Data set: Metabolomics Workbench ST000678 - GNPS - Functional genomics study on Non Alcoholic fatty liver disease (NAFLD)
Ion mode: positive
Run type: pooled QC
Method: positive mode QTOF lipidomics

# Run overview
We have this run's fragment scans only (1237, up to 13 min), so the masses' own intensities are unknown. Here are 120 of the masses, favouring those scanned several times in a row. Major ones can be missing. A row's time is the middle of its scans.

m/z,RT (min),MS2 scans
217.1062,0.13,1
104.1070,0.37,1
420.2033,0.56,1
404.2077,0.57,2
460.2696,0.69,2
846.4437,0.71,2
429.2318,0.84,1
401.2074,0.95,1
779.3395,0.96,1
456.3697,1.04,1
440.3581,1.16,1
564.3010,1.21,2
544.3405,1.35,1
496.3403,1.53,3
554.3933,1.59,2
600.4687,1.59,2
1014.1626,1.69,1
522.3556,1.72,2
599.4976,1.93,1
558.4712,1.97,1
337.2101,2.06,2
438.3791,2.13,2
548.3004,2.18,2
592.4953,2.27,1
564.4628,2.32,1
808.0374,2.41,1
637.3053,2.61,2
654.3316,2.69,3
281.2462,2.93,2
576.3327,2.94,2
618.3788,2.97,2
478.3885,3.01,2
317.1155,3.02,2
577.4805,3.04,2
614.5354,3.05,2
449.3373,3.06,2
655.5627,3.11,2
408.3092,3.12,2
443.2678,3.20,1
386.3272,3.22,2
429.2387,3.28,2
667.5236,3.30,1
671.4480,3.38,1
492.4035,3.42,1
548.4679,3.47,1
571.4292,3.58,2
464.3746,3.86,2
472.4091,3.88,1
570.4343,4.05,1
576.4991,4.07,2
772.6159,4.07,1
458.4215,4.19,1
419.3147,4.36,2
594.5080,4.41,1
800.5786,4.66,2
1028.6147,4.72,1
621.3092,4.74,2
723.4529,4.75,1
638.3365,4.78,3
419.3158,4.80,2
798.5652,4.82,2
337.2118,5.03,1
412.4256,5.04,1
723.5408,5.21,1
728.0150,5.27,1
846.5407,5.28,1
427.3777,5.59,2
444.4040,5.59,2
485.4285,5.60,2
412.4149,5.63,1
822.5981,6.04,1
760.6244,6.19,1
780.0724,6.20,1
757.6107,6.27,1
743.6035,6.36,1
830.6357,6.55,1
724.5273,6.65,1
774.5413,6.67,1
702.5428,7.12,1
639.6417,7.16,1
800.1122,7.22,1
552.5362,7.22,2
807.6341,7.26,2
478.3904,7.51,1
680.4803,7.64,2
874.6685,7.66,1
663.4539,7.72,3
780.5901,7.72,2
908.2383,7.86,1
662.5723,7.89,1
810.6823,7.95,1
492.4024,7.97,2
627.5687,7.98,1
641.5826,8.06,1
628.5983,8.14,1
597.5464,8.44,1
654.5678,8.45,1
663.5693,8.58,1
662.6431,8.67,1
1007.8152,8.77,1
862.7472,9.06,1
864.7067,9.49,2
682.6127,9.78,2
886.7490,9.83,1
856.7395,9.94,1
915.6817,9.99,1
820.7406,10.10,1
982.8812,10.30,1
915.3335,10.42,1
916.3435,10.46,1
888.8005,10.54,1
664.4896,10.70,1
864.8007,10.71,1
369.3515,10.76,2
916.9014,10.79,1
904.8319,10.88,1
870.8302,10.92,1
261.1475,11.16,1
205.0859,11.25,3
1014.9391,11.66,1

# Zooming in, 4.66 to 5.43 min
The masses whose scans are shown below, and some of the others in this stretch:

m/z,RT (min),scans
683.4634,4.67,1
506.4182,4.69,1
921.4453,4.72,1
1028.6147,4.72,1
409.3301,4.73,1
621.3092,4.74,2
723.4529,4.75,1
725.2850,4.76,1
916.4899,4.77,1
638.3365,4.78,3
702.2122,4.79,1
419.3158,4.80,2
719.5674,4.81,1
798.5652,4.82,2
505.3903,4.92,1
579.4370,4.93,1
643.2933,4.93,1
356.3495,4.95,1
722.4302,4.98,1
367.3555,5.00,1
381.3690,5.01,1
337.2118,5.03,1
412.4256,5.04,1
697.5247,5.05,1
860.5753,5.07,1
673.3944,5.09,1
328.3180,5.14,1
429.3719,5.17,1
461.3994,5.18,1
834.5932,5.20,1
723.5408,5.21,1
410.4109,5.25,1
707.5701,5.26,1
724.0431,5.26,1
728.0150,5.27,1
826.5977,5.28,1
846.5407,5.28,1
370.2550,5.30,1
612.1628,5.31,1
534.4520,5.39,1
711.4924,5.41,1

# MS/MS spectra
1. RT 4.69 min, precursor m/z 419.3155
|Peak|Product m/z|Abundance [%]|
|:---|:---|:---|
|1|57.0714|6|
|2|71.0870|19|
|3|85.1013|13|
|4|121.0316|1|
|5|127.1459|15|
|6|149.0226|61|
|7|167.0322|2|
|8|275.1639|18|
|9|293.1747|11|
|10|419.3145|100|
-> Likely Diisononyl phthalate, CC(C)CCCCCCOC(=O)c1ccccc1C(=O)OCCCCCCC(C)C or a close isomer (C26H42O4, [M+H]+). (p = 0.76)

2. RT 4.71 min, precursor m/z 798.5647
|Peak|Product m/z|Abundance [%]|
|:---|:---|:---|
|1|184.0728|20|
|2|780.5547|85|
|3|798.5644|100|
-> Losses from the precursor: H2O to 780.5547. A weak lead: PC 36:4;O, C44H80NO9P, [M+H]+. (p = 0.59)

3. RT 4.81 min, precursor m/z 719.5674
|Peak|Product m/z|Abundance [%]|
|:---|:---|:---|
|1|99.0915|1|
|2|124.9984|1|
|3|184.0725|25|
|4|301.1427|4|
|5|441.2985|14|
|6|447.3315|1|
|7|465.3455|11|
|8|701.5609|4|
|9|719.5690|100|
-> Ion C39H80N2O7P+, likely [M+H]+ of C39H79N2O7P; structure open. This scan alone may not settle the call. (p = 0.85)

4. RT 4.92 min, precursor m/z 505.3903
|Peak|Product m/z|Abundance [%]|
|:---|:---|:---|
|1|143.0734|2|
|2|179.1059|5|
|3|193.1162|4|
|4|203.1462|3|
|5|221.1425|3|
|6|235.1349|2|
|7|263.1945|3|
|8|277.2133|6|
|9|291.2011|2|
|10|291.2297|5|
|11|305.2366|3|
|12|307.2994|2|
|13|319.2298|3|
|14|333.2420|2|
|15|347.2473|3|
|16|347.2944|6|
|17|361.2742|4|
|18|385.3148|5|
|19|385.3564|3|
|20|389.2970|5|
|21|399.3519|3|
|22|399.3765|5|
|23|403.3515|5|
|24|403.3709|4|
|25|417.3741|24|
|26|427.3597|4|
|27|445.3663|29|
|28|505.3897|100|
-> Best ion formula, uncertain: C31H53O5+. This scan alone may not settle the call. (p = 0.67)

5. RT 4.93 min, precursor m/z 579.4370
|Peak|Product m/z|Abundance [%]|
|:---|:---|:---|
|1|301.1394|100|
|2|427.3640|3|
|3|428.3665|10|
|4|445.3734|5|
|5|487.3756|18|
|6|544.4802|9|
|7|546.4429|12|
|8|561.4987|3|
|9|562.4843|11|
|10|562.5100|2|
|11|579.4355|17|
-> Formula candidates: C33H59N2O6+, score 0.18.

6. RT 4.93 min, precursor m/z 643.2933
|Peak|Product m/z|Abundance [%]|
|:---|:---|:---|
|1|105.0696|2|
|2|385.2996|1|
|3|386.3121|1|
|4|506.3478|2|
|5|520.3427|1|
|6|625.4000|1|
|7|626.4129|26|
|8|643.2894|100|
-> Best ion formula, uncertain: C33H50NaO7P2+. Another ion of the same compound would help confirm this.

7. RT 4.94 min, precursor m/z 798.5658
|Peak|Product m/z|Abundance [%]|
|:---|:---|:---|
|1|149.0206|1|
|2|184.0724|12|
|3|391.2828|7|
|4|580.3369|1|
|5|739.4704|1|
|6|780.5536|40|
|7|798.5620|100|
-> Ion C44H81NO9P+, likely [M+H]+ of C44H80NO9P; structure open. (p = 0.91) Class: Glycerophospholipids.

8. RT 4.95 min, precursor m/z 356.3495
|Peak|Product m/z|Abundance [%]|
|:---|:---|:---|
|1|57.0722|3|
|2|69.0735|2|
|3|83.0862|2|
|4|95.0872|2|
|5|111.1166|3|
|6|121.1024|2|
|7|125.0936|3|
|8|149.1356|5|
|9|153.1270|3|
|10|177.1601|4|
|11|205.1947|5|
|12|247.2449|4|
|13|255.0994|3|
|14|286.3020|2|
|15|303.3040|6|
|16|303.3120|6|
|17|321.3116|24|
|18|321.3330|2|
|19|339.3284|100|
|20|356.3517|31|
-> Best ion formula, uncertain: C18H42N7+. Much of the strong signal is not assigned to this ion.

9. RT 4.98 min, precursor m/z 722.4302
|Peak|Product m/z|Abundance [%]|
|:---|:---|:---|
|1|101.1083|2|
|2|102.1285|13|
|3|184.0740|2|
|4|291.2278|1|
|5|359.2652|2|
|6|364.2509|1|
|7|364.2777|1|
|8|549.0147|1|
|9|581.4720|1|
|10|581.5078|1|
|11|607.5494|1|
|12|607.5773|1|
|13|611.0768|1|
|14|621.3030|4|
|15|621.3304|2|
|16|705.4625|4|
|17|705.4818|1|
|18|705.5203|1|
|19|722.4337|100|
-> By mass alone: 102.1285 C6H16N+, 101.1083 C5H13N2+.

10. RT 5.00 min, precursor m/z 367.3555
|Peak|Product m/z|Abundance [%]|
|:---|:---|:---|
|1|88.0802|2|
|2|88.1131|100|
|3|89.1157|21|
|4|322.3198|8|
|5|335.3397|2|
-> Best ion formula, uncertain: C24H47O2+. Much of the strong signal is not assigned to this ion.

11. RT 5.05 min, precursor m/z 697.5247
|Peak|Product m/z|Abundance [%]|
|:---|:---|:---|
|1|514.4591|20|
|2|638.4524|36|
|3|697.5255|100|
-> Lipid SM 32:1;O2 (C37H75N2O6P, [M+Na]+); chains and positions are not fixed. (p = 0.96)

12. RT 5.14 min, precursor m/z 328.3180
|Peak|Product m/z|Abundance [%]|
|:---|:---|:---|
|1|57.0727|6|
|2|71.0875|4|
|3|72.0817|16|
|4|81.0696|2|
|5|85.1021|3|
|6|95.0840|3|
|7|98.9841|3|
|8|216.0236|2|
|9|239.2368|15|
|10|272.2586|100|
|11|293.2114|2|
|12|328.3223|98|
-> Ion C20H42NO2+, likely [M+H]+ of C20H41NO2; structure open. (p = 0.97) Class: Fatty Acyls.

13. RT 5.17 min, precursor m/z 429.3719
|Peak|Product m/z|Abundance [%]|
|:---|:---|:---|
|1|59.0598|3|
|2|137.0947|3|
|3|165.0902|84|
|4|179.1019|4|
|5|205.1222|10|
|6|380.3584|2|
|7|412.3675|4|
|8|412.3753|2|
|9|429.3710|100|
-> Ion C29H49O2+, likely [M+H]+ of C29H48O2; structure open. (p = 0.82). Class: Prenol lipids.
Structure candidates for C29H48O2 [M+H]+, most likely first: Cc1c(C)c2c(c(C)c1O)CCC(C)(C=CCC(C)CCCC(C)CCCC(C)C)O2 19% | Cc1c(C)c2c(c(C)c1O)CCC(C)(CCCC(C)CCCC(C)CCC1CC1C)O2 5% | C=C(C)C(CCC(C)CCCC(C)C)CCC1(C)CCc2c(C)c(O)c(C)c(C)c2O1 4% | CCCCCCCCCCCCCC=CCC1(C)CCc2c(C)c(O)c(C)c(C)c2O1 3% | none of these 69%

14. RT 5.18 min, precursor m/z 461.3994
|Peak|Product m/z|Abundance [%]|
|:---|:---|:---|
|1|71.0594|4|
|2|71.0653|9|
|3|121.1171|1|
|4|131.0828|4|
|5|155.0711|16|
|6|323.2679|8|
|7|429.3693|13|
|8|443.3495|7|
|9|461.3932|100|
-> By mass alone: 155.0711 C8H11O3+, 71.0594 C3H7N2+.

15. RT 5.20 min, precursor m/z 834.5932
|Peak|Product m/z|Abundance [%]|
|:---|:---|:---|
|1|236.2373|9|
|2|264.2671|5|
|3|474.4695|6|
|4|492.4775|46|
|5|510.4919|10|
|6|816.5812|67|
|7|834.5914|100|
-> Losses from the precursor: H2O to 816.5812, C12H20O10 to 510.4919. A weak lead: Hex2Cer 32:1;O2, C44H83NO13, [M+H]+. (p = 0.57)

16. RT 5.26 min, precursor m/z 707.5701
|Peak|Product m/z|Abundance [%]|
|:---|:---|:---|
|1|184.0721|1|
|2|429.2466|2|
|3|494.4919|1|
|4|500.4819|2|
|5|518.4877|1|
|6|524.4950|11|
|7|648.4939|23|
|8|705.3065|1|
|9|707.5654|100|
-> Formula candidates: C38H80N2O7P+, score 0.10.

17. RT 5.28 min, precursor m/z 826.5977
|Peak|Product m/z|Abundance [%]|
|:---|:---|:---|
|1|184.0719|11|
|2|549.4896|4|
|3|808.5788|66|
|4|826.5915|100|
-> Best ion formula, uncertain: C46H85NO9P+. This scan alone may not settle the call.

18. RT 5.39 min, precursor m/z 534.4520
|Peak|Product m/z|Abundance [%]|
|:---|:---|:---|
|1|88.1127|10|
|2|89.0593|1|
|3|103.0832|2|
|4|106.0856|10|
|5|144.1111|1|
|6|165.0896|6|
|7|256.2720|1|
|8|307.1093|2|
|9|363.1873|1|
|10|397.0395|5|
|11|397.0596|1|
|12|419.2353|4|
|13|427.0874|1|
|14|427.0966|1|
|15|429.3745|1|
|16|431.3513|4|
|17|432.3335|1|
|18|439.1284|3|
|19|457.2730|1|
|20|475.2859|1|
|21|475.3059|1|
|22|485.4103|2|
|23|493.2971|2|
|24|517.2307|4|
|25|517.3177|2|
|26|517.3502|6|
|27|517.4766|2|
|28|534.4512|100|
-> Best ion formula, uncertain: C33H60NO4+.

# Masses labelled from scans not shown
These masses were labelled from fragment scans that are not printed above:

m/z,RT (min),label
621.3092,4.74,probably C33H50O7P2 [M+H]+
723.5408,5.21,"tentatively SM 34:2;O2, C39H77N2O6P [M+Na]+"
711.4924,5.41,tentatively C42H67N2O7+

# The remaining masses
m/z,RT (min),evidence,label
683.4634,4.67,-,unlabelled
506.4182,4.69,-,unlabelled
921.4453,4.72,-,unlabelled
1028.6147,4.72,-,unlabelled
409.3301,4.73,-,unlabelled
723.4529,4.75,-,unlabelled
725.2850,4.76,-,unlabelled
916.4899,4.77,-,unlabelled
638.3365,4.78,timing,probably [M+NH4]+ of the molecule that gives 621.3092 (C33H50O7P2)
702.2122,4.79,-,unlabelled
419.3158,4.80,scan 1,"likely Diisononyl phthalate or an isomer, C26H42O4 [M+H]+, usually a lab contaminant"
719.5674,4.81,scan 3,probably C39H79N2O7P [M+H]+
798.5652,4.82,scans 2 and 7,"tentatively PC 36:4;O, C44H80NO9P [M+H]+"
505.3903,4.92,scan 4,tentatively C31H53O5+
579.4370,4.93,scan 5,unlabelled
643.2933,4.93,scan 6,tentatively C33H50NaO7P2+
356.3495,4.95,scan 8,tentatively C18H42N7+ (the spectrum may be mixed)
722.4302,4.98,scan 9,unlabelled
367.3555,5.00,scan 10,tentatively C24H47O2+ (the spectrum may be mixed)
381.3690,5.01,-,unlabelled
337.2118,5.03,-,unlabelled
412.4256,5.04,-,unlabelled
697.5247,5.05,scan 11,"SM 32:1;O2, C37H75N2O6P [M+Na]+"
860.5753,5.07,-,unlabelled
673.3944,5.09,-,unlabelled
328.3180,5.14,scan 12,probably C20H41NO2 [M+H]+
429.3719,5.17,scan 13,probably C29H48O2 [M+H]+
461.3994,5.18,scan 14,unlabelled
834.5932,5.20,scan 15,"tentatively Hex2Cer 32:1;O2, C44H83NO13 [M+H]+"
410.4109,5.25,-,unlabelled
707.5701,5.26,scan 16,unlabelled
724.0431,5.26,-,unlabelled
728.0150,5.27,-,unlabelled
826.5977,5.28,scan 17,tentatively C46H85NO9P+
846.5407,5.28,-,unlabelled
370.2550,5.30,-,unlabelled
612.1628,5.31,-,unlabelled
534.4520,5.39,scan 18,tentatively C33H60NO4+

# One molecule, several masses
- At 4.74 min, 2 masses probably come from one molecule, C33H50O7P2: 621.3092 [M+H]+ and 638.3365 [M+NH4]+.